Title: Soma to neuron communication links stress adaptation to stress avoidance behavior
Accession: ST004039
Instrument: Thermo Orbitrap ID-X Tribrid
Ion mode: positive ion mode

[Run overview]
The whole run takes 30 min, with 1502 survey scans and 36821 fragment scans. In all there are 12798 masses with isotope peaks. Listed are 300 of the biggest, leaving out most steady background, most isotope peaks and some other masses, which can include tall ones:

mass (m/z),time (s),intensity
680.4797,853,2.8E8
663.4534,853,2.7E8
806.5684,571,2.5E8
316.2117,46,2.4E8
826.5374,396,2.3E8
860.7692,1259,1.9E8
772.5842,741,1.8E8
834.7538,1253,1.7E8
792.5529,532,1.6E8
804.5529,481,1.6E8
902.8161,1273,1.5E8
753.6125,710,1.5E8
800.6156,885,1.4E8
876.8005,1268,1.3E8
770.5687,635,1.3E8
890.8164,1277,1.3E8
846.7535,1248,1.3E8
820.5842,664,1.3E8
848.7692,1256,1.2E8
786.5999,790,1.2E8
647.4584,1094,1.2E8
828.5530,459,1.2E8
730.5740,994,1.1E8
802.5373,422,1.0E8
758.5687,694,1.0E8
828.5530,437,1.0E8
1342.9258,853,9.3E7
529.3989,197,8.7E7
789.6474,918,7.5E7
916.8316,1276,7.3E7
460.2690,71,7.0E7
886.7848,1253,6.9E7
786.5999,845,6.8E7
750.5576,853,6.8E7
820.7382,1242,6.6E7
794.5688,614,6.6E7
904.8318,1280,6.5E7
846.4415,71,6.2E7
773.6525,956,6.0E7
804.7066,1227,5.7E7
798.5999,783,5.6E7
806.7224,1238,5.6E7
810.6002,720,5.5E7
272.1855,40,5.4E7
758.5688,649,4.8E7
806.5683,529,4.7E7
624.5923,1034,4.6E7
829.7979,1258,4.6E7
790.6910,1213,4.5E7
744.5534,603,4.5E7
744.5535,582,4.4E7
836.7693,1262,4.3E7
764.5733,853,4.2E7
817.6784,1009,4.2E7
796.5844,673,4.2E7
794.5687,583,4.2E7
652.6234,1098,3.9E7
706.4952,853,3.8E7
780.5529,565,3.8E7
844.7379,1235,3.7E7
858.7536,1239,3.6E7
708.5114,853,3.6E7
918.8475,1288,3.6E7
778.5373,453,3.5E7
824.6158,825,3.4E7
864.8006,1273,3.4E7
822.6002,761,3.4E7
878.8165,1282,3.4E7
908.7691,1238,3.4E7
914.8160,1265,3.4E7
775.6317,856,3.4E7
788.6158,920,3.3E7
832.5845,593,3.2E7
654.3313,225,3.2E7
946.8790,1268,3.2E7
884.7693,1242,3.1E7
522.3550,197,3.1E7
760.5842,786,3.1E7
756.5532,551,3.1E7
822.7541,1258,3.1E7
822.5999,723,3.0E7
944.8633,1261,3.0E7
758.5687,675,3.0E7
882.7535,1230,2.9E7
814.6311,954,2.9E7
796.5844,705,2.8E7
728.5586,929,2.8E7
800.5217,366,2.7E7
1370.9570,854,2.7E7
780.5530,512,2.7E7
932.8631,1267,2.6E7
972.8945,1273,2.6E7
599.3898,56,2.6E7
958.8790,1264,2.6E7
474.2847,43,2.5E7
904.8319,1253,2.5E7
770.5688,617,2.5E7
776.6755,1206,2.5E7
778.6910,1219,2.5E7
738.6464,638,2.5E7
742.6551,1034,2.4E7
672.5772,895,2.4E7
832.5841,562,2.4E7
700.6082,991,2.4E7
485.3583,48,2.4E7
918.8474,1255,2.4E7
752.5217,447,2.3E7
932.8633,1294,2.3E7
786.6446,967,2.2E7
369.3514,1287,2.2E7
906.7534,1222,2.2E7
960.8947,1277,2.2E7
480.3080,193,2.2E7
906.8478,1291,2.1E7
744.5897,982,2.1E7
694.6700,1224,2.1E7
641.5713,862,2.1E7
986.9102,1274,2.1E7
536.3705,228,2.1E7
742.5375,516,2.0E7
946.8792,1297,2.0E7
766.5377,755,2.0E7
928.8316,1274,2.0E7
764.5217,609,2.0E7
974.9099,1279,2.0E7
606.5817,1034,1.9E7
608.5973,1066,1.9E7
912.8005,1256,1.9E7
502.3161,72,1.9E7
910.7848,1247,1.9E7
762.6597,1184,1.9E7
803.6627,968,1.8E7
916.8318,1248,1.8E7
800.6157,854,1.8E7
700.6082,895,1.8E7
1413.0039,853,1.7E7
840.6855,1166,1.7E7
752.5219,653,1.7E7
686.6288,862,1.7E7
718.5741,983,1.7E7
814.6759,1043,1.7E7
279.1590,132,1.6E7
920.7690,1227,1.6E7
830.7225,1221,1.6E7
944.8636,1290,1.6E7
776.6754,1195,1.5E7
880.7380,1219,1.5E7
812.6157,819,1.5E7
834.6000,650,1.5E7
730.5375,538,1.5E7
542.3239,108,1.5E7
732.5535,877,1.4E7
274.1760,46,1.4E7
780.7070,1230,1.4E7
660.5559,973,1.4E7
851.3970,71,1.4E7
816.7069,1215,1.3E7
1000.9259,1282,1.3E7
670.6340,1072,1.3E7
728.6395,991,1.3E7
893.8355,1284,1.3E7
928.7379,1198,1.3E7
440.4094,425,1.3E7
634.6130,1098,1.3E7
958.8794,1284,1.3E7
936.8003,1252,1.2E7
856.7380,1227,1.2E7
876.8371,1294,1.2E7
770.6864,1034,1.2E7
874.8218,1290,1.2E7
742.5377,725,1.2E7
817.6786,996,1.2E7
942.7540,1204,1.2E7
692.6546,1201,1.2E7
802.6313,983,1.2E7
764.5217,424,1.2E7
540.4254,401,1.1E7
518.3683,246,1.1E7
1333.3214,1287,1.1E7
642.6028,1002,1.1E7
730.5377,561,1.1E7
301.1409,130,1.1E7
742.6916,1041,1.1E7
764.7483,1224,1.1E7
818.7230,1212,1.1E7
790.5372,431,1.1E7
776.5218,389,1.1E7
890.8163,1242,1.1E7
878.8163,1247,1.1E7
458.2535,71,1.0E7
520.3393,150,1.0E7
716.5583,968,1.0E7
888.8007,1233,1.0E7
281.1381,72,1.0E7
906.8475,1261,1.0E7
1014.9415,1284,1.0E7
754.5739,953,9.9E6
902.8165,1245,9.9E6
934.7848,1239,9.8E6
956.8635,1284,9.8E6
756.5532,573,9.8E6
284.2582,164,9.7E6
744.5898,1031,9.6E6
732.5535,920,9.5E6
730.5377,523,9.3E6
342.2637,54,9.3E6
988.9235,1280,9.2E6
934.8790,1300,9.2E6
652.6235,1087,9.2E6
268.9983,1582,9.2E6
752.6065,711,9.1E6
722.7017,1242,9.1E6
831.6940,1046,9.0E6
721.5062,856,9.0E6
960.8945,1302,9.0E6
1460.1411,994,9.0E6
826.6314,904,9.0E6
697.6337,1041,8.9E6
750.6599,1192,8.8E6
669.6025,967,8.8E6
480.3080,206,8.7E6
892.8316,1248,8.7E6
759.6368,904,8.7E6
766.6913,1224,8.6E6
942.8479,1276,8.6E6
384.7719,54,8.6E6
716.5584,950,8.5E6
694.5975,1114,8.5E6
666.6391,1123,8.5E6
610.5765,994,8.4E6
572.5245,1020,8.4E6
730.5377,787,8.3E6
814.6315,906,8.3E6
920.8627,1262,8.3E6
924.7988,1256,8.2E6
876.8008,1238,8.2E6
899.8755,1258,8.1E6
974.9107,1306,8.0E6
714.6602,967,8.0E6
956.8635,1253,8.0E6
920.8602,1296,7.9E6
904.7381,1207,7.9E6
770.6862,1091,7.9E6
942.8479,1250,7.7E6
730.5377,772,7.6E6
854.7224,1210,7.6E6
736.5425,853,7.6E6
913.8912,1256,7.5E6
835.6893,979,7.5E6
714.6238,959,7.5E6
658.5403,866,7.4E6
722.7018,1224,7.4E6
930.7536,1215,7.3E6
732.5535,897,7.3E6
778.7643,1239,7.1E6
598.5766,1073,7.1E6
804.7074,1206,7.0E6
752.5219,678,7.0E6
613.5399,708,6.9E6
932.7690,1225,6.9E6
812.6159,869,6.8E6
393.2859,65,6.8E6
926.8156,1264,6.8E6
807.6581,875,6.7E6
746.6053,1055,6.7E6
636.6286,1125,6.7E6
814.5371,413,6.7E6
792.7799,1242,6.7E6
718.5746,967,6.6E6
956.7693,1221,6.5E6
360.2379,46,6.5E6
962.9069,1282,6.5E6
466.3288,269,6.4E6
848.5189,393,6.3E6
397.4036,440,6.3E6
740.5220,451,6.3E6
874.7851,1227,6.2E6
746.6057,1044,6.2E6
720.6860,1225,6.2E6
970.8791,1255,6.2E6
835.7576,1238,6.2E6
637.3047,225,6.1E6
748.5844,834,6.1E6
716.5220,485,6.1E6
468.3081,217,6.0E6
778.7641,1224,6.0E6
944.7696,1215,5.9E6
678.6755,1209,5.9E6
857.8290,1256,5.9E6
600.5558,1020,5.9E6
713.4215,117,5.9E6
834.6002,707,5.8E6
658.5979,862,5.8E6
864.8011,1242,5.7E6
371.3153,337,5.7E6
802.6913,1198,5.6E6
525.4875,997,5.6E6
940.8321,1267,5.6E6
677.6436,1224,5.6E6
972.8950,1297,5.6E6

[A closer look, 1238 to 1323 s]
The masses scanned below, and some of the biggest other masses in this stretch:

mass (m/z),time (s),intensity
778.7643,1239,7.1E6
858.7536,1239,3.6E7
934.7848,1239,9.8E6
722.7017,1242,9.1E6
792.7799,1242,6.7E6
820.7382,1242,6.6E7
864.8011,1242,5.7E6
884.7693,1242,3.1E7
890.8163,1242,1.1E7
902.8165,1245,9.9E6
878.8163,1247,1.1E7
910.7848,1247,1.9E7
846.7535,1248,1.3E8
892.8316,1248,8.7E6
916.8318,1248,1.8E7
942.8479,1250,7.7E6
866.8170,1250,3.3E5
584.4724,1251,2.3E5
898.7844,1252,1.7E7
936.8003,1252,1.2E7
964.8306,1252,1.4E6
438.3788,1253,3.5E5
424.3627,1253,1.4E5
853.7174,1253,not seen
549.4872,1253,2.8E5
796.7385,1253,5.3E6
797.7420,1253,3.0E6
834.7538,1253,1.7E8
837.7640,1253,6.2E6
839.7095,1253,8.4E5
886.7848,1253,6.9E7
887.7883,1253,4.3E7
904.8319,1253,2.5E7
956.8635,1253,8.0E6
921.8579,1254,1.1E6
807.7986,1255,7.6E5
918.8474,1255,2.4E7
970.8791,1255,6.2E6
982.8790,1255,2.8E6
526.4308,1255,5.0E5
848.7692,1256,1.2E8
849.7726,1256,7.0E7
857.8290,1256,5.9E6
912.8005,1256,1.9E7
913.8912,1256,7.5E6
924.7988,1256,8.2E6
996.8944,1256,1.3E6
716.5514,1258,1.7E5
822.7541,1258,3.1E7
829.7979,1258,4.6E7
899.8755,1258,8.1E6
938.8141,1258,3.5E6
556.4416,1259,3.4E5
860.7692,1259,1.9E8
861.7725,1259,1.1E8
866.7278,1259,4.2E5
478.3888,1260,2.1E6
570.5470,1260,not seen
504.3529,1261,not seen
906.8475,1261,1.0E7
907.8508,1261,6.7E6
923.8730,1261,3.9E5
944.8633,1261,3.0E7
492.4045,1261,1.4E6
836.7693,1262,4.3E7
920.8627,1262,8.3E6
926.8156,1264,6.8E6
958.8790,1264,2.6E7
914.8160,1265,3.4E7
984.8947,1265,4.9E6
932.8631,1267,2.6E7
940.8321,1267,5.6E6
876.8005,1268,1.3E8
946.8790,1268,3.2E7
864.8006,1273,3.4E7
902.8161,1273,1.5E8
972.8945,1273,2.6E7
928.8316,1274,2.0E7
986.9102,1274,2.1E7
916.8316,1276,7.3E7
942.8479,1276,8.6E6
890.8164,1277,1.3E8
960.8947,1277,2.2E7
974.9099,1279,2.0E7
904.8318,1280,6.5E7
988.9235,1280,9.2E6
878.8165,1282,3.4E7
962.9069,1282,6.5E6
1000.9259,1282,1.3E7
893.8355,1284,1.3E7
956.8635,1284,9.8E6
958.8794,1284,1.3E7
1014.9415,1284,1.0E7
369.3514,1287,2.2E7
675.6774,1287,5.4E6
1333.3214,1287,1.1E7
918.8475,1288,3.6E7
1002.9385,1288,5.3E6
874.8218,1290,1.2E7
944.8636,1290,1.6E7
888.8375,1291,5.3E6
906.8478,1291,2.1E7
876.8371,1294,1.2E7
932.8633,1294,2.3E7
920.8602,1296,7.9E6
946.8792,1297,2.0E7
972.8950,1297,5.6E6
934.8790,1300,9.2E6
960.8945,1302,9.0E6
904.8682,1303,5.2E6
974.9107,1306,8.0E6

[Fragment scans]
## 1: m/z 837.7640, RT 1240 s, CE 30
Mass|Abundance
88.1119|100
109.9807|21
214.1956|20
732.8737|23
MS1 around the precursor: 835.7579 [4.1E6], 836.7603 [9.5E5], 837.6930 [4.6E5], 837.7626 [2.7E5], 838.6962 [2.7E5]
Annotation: The ion is C51H101N2O6+. This ion alone may not settle the call. Estimated probability 0.91.
Assigned peaks: 88.1119 C5H14N+

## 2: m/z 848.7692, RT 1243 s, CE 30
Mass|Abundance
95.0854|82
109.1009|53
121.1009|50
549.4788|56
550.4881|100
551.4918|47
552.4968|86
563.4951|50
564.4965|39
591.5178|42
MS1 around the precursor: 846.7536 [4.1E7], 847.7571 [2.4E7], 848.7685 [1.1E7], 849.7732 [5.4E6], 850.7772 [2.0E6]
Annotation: The ion is C53H102NO6+.

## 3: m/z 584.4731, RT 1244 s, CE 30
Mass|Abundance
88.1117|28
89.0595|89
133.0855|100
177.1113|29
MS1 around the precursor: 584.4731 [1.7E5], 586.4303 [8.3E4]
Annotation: Ion formula probably C30H66NO9+. Estimated probability 0.72. Class: Organooxygen compounds.
Assigned peaks: 89.0595 C4H9O2+; 133.0855 C6H13O3+; 177.1113 C8H17O4+

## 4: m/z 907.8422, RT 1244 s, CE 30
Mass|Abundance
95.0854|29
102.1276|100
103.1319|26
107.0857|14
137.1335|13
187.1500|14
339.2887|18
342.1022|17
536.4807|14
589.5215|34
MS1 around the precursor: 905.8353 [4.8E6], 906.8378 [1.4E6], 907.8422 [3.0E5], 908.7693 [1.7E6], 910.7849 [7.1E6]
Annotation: The ion is C56H111N2O6+. This ion alone may not settle the call. Estimated probability 0.95.
Assigned peaks: 95.0854 C7H11+; 102.1276 C6H16N+; 107.0857 C8H11+; 339.2887 C21H39O3+

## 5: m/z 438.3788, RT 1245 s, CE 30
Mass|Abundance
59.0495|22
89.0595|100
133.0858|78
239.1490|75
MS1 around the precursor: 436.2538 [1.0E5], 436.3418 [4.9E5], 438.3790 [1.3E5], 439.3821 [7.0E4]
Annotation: The ion is C23H52NO6+. Estimated probability 0.90.
Assigned peaks: 59.0495 C3H7O+; 239.1490 C10H23O6+
Ranked candidates for C23H48O6 [M+NH4]+: 18% 2-[2-[2-[2-(2-tridecoxyethoxy)ethoxy]ethoxy]ethoxy]ethanol, CCCCCCCCCCCCCOCCOCCOCCOCCOCCO; 82% not listed

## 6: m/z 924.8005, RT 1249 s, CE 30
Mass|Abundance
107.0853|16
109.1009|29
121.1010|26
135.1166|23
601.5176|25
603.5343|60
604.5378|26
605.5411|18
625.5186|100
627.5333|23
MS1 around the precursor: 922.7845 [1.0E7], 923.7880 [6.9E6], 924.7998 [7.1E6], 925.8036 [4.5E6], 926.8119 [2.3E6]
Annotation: Level 3: TG 56:6 | C59H102O6 | [M+NH4]+.
Assigned peaks: 107.0853 C8H11+; 109.1009 C8H13+; 121.1010 C9H13+; 135.1166 C10H15+; 601.5176 C39H69O4+; 603.5343 C39H71O4+; 625.5186 C41H69O4+; 627.5333 C41H71O4+

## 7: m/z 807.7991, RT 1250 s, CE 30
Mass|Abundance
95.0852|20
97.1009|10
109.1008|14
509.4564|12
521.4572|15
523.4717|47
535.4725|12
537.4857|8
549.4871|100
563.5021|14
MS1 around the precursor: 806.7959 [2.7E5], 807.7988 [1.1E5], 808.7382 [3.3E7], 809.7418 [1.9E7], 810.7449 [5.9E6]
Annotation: By mass alone: 109.1008 C8H13+, 97.1009 C7H13+, 95.0852 C7H11+.

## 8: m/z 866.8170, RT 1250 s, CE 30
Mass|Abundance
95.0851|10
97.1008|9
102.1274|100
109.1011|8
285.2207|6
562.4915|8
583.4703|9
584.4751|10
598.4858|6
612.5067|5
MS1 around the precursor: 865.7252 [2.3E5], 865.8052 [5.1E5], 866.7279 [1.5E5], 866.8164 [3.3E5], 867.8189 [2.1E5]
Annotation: Ion formula probably C54H108NO6+. Estimated probability 0.78.
Assigned peaks: 95.0851 C7H11+; 97.1008 C7H13+; 109.1011 C8H13+; 285.2207 C20H29O+

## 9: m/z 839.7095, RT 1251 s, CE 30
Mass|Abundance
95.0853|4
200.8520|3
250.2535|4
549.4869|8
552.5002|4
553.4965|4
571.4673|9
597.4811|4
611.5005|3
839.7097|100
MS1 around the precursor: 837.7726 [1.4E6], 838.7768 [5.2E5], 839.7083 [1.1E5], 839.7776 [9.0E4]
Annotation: Ion formula probably C52H96NaO6+.
Assigned peaks: 95.0853 C7H11+; 549.4869 C35H65O4+; 553.4965 C38H65O2+; 571.4673 C35H64NaO4+; 611.5005 C38H68NaO4+; 839.7097 precursor

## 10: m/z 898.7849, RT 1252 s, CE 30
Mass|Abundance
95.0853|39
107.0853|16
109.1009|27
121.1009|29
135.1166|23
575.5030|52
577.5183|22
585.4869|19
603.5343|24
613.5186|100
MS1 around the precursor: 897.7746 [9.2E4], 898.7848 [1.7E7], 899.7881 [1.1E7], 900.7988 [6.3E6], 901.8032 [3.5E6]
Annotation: Lipid: TG 54:5 (C57H100O6, [M+NH4]+). Only the total of carbons and double bonds is known.
Assigned peaks: 95.0853 C7H11+; 107.0853 C8H11+; 109.1009 C8H13+; 121.1009 C9H13+; 135.1166 C10H15+; 575.5030 C37H67O4+; 577.5183 C37H69O4+; 585.4869 C38H65O4+; 603.5343 C39H71O4+; 613.5186 C40H69O4+

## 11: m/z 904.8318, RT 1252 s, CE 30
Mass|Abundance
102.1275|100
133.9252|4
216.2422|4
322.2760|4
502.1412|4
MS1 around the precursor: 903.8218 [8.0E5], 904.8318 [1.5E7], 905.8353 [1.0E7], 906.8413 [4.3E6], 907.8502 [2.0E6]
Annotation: The ion is C57H110NO6+. Estimated probability 0.94. Class: Glycerolipids.

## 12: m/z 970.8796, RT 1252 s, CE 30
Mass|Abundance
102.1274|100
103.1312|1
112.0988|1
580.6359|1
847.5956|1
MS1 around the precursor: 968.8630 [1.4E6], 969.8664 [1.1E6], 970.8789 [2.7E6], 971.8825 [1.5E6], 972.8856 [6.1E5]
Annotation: Ion formula probably C62H116NO6+. Estimated probability 0.65.

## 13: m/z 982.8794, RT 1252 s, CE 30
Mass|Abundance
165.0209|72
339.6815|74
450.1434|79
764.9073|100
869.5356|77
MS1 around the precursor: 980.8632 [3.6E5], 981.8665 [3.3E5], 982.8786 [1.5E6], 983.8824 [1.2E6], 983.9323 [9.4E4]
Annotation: Ion formula probably C63H116NO6+. Much of the strong signal is not assigned to this ion.

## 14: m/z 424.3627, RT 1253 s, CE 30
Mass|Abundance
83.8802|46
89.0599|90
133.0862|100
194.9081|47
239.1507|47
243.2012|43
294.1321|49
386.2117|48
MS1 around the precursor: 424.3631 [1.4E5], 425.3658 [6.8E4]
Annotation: [M+NH4]+ of C22H46O6; probably Laureth-5, CCCCCCCCCCCCOCCOCCOCCOCCOCCO or a near isomer.

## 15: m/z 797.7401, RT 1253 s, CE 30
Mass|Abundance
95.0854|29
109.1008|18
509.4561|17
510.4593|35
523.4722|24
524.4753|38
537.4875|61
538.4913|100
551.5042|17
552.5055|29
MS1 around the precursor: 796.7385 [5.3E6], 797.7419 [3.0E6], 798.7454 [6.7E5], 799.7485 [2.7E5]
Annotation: Ion formula probably C49H98NO6+. The selected precursor is its M+1 isotope peak.

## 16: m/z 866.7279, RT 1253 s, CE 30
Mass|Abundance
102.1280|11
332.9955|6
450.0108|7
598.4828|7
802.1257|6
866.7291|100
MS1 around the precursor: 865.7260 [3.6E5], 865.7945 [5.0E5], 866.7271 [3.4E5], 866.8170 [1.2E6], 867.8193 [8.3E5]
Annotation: Ion formula probably C54H98NaO6+. The selected precursor is its M+1 isotope peak. The spectrum may be mixed.

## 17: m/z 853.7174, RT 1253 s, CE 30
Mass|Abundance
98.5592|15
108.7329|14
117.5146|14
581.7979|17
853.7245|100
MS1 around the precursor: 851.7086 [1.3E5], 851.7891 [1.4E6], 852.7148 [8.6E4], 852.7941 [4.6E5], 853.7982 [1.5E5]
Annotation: Ion formula probably C53H96NaO6+. The selected precursor is its M+2 isotope peak.

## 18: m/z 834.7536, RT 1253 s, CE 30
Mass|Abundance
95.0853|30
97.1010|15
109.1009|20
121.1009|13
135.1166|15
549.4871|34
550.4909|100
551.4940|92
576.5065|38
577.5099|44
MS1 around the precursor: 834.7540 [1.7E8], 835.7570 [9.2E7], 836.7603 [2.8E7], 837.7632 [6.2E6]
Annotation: Lipid: TG 49:2 (C52H96O6, [M+NH4]+).
Assigned peaks: 95.0853 C7H11+; 97.1010 C7H13+; 109.1009 C8H13+; 121.1009 C9H13+; 135.1166 C10H15+; 549.4871 C35H65O4+

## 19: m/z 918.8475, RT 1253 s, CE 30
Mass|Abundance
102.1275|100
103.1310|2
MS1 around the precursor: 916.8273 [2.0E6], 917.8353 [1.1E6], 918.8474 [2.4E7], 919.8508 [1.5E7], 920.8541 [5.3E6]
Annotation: Ion formula probably C58H112NO6+. Estimated probability 0.71.

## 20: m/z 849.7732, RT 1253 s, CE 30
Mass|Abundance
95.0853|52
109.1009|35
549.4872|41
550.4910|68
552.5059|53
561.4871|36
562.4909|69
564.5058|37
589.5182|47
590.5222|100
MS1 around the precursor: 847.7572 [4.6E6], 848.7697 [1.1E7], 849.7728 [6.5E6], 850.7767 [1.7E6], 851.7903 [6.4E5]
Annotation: The ion is C53H102NO6+. The selected precursor is its M+1 isotope peak.

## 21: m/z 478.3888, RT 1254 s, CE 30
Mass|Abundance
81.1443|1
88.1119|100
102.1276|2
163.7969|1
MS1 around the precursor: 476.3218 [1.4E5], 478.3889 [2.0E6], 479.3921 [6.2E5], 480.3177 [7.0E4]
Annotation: The ion is C29H52NO4+. Estimated probability 0.92. Class: Steroids and steroid derivatives.
Assigned peaks: 88.1119 C5H14N+

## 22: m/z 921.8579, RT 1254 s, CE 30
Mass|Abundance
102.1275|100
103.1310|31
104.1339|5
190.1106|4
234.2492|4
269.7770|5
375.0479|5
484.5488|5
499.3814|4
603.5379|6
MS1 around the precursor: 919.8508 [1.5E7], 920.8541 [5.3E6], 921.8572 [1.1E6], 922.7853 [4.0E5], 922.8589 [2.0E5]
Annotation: The ion is C57H113N2O6+. This ion alone may not settle the call. Estimated probability 0.97.
Assigned peaks: 102.1275 C6H16N+

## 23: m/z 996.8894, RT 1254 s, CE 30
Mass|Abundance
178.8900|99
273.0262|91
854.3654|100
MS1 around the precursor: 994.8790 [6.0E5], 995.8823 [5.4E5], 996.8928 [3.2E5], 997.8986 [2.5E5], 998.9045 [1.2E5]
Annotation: Ion formula probably C64H116NO6+. The selected precursor is its M+2 isotope peak.

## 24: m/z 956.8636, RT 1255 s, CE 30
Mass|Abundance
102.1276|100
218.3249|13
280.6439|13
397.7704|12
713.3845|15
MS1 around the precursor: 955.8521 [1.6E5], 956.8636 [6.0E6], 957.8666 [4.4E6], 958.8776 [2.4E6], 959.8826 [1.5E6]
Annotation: Ion formula probably C61H114NO6+. Estimated probability 0.85. Class: Glycerolipids.

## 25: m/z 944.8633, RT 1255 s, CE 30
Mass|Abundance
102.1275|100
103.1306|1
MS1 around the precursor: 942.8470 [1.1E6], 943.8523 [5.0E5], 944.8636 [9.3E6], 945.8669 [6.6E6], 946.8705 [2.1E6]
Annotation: Ion formula probably C60H114NO6+. Estimated probability 0.65.

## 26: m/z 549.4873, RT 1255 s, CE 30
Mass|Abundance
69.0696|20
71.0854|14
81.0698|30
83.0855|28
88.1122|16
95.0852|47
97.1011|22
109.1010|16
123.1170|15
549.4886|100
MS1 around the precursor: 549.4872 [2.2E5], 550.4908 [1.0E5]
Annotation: Comes out with scan 18, whose fragments include this mass, so it may be a piece broken off in the ion source. Going by this scan only: The ion is C35H65O4+. Estimated probability 0.99.
Assigned peaks: 69.0696 C5H9+; 71.0854 C5H11+; 81.0698 C6H9+; 83.0855 C6H11+; 95.0852 C7H11+; 97.1011 C7H13+; 109.1010 C8H13+; 123.1170 C9H15+; 549.4886 precursor

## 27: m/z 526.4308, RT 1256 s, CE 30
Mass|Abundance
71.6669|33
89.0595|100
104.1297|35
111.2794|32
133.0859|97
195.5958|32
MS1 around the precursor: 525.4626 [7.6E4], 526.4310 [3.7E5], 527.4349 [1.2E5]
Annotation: C27H60NO8+; most likely C27H56O8 as [M+NH4]+. No structure assigned. A better scan would help confirm this. Estimated probability 0.83.
Ranked candidates for C27H56O8 [M+NH4]+: 21% CCCCCCCCCCCCCOCCOCCOCCOCCOCCOCCOCCO; 5% CCCCCCCCCCCC(C)OCCOCCOCCOCCOCCOCCOCCO (in silico); 74% not listed

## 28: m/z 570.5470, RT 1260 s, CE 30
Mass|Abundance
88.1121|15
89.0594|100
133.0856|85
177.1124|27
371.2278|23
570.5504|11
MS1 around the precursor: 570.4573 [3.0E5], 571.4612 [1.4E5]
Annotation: By mass alone: 133.0856 C6H13O3+, 89.0594 C4H9O2+, 88.1121 C5H14N+. Commonly read as 133.0856 (polyethylene glycol unit), 89.0594 (polyethylene glycol unit), though other structures fit.

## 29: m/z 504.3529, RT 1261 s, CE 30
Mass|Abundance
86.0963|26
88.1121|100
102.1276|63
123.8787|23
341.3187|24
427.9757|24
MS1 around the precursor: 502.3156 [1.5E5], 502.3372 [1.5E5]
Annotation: Formula candidates: C26H50NO8+ 0.68. Under C26H50NO8+: assigned ions: 341.3187 C25H41+, 102.1276 C6H16N+, 88.1121 C5H14N+, 86.0963 C5H12N+.

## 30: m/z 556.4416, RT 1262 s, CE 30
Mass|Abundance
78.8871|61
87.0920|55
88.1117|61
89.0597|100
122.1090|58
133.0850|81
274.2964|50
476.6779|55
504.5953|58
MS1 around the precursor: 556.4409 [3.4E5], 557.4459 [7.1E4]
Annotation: Ion formula probably C28H62NO9+. Estimated probability 0.71.
Assigned peaks: 89.0597 C4H9O2+; 133.0850 C6H13O3+

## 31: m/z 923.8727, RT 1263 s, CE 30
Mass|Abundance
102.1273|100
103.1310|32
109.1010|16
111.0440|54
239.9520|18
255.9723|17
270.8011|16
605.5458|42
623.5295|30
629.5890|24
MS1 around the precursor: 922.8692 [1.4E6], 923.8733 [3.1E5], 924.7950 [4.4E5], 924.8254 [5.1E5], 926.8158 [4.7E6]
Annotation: The ion is C57H115N2O6+. This ion alone may not settle the call. Estimated probability 0.94.
Assigned peaks: 102.1273 C6H16N+; 109.1010 C8H13+; 111.0440 C6H7O2+; 605.5458 C34H73N2O6+

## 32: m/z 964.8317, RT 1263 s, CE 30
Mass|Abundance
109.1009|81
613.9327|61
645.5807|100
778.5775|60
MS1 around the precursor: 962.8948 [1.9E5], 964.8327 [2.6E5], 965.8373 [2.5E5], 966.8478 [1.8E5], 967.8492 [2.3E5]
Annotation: Ion formula probably C62H110NO6+. Estimated probability 0.89.
Assigned peaks: 109.1009 C8H13+; 645.5807 C42H77O4+

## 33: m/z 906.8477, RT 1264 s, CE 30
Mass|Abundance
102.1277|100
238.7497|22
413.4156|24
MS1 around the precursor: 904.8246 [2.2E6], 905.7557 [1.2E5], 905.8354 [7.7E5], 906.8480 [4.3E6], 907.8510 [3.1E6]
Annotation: The ion is C57H112NO6+. Estimated probability 0.96.

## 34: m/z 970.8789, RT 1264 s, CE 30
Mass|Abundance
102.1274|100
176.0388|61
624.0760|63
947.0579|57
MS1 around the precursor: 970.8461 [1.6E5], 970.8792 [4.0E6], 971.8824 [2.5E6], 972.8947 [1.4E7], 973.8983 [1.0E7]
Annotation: Ion formula probably C62H116NO6+. Much of the strong signal is not assigned to this ion.

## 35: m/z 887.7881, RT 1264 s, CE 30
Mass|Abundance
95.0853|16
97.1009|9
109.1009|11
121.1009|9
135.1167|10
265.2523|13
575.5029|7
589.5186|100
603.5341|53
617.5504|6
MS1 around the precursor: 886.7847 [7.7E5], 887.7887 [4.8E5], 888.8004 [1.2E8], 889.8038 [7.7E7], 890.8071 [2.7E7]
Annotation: Ion formula probably C56H104NO6+.

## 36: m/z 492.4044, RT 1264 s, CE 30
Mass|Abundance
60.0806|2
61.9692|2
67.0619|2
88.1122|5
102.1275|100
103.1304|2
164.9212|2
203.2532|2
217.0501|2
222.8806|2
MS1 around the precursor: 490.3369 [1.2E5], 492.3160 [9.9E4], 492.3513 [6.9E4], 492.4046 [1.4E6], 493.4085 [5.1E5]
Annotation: Ion formula probably C30H54NO4+. Estimated probability 0.65.
Assigned peaks: 88.1122 C5H14N+; 102.1275 C6H16N+

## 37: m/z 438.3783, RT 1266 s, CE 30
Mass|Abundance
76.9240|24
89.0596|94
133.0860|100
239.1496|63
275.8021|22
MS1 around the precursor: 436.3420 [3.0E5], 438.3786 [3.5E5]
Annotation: Ion formula probably C23H52NO6+. Estimated probability 0.78. Class: Organooxygen compounds.
Ranked candidates for C23H48O6 [M+NH4]+: 18% 2-[2-[2-[2-(2-tridecoxyethoxy)ethoxy]ethoxy]ethoxy]ethanol, CCCCCCCCCCCCCOCCOCCOCCOCCOCCO; 82% not listed

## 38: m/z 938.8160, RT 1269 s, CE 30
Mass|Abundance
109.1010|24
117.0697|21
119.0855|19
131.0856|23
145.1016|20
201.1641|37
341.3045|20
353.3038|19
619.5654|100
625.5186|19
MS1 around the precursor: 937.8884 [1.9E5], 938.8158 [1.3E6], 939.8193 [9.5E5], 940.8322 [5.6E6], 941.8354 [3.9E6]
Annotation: C60H108NO6+; most likely C60H104O6 as [M+NH4]+. No structure assigned. Estimated probability 0.98. Class: Glycerolipids.
Assigned peaks: 109.1010 C8H13+; 117.0697 C9H9+; 119.0855 C9H11+; 131.0856 C10H11+; 145.1016 C11H13+; 201.1641 C15H21+; 341.3045 C21H41O3+; 353.3038 C22H41O3+; 619.5654 C40H75O4+; 625.5186 C41H69O4+

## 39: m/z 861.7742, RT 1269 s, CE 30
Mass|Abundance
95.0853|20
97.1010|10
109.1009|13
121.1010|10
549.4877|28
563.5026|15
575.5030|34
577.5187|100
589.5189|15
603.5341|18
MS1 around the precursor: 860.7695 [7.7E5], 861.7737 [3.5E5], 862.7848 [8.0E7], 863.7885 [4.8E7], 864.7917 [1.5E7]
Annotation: Ion formula probably C54H102NO6+.

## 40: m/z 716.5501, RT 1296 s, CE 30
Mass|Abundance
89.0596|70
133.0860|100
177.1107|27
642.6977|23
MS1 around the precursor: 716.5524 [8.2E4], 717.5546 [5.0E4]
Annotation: C36H78NO12+; most likely C36H74O12 as [M+NH4]+. No structure assigned. Estimated probability 0.77. Class: Organooxygen compounds. A better scan would help confirm this.
Assigned peaks: 89.0596 C4H9O2+; 133.0860 C6H13O3+
Ranked candidates for C36H74O12 [M+NH4]+: 25% CCCCCCCCCCCCCCOCCOCCOCCOCCOCCOCCOCCOCCOCCOCCOCCO; 75% not listed

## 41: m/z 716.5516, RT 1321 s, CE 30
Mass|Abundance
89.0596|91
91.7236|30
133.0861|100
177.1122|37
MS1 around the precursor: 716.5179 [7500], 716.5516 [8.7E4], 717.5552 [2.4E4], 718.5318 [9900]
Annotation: Tentatively CCCCCCCCCCCCCCOCCOCCOCCOCCOCCOCCOCCOCCOCCOCCOCCO or a related isomer (C36H74O12, [M+NH4]+). Estimated probability 0.53. Class: Organooxygen compounds.
Assigned peaks: 89.0596 C4H9O2+; 133.0861 C6H13O3+; 177.1122 C8H17O4+

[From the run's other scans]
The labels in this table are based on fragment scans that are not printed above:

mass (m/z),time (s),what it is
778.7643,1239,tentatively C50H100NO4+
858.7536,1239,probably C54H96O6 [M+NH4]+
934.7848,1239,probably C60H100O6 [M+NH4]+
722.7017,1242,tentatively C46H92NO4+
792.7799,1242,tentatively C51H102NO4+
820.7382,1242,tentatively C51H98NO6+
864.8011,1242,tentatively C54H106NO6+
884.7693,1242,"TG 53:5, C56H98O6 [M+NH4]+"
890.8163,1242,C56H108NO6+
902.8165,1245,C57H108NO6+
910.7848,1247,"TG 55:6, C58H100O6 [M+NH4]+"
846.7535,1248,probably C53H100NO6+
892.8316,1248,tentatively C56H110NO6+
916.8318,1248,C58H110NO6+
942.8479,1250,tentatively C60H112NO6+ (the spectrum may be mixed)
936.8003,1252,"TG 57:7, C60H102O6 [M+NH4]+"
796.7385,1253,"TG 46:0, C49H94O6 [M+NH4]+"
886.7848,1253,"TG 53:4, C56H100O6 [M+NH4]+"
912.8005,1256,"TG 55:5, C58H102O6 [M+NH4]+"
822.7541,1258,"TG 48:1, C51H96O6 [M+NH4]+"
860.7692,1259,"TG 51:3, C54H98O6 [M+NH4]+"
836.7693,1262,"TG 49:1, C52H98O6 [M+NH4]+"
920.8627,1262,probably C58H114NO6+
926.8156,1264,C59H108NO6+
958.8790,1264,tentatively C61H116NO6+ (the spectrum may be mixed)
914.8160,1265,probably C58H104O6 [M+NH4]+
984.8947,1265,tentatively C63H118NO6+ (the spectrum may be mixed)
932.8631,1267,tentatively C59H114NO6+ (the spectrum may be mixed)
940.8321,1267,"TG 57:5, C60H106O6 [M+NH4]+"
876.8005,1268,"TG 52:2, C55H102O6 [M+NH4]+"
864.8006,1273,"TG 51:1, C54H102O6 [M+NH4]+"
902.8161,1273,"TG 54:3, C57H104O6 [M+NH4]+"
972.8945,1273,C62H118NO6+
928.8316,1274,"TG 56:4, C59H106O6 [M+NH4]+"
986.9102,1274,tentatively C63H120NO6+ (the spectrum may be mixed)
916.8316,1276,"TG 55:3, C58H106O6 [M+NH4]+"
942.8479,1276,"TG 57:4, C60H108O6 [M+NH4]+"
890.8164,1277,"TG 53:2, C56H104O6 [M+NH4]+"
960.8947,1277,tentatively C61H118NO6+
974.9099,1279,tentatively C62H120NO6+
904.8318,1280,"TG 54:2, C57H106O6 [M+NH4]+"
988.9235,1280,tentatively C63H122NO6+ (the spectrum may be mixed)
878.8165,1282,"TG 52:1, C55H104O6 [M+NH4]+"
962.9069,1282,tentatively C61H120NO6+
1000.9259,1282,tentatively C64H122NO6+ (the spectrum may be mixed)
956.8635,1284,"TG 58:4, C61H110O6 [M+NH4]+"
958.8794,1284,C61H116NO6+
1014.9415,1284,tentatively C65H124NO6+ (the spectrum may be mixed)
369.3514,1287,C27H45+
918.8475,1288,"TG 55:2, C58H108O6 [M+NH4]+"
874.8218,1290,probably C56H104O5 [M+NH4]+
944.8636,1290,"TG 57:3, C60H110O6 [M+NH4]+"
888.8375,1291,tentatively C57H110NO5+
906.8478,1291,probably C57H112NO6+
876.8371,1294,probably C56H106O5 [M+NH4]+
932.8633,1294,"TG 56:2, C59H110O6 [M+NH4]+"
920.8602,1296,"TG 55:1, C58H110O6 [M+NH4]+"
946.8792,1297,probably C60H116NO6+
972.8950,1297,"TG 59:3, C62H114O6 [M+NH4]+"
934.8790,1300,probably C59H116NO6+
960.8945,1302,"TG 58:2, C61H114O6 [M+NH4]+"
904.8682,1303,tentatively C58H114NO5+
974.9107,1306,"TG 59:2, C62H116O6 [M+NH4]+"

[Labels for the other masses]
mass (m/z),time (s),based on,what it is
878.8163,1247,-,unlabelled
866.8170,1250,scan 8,tentatively C54H108NO6+
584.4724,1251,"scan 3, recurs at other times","tentatively C30H66NO9+ (perhaps background, or a peak's tail)"
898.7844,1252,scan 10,"TG 54:5, C57H100O6 [M+NH4]+"
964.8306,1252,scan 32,tentatively C62H110NO6+
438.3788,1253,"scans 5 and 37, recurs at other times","C23H52NO6+ (perhaps background, or a peak's tail)"
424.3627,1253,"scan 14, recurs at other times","likely Laureth-5 or an isomer, C22H46O6 [M+NH4]+, usually a lab contaminant (perhaps background, or a peak's tail)"
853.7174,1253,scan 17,"perhaps an isotope peak of C53H96NaO6+ (not in the survey scan, so doubtful)"
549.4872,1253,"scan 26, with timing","C35H65O4+, probably an in-source fragment of the molecule that gives 834.7538 (TG 49:2)"
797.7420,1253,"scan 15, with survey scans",probably an isotope peak of 796.7385
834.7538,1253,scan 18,"TG 49:2, C52H96O6 [M+NH4]+"
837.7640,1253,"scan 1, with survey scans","probably an isotope peak of 834.7538, and not the ion that its scan alone suggests"
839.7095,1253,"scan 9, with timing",probably [M+Na]+ of the molecule that gives 834.7538 (TG 49:2)
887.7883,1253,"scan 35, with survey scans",probably an isotope peak of 886.7848
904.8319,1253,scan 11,C57H110NO6+
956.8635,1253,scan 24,tentatively C61H114NO6+
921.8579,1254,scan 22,probably C57H113N2O6+
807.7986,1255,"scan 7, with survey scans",probably an isotope peak of 806.7959
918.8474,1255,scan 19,tentatively C58H112NO6+
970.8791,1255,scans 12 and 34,tentatively C62H116NO6+
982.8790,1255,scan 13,tentatively C63H116NO6+ (the spectrum may be mixed)
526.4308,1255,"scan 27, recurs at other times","probably C27H56O8 [M+NH4]+ (perhaps background, or a peak's tail)"
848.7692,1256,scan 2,probably C53H102NO6+
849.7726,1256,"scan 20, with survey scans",probably an isotope peak of 848.7692
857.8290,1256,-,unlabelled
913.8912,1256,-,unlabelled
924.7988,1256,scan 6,"TG 56:6, C59H102O6 [M+NH4]+"
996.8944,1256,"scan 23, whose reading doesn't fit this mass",unlabelled
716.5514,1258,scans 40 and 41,"tentatively CCCCCCCCCCCCCCOCCOCCOCCOCCOCCOCCOCCOCCOCCOCCOCCO or an isomer, C36H74O12 [M+NH4]+, usually a lab contaminant"
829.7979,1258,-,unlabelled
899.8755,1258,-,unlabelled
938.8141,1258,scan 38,probably C60H104O6 [M+NH4]+
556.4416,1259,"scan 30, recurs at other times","tentatively C28H62NO9+ (perhaps background, or a peak's tail)"
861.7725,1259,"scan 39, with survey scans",probably an isotope peak of 860.7692
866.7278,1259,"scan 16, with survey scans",probably an isotope peak of 865.7251
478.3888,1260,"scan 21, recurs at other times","C29H52NO4+ (perhaps background, or a peak's tail)"
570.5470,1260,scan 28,unlabelled
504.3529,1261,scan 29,unlabelled
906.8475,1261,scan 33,C57H112NO6+
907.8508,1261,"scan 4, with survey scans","probably an isotope peak of 906.8475, and not the ion that its scan alone suggests"
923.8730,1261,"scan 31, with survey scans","probably an isotope peak of 920.8627, and not the ion that its scan alone suggests"
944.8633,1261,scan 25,tentatively C60H114NO6+
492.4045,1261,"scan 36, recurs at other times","tentatively C30H54NO4+ (perhaps background, or a peak's tail)"
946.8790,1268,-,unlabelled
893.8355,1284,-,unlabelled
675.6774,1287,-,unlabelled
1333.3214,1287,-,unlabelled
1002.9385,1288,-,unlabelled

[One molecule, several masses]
- At 1253 s, 3 masses probably come from one molecule, TG 49:2 (C52H96O6): 834.7538 [M+NH4]+, 839.7095 [M+Na]+ and 549.4872 fragment.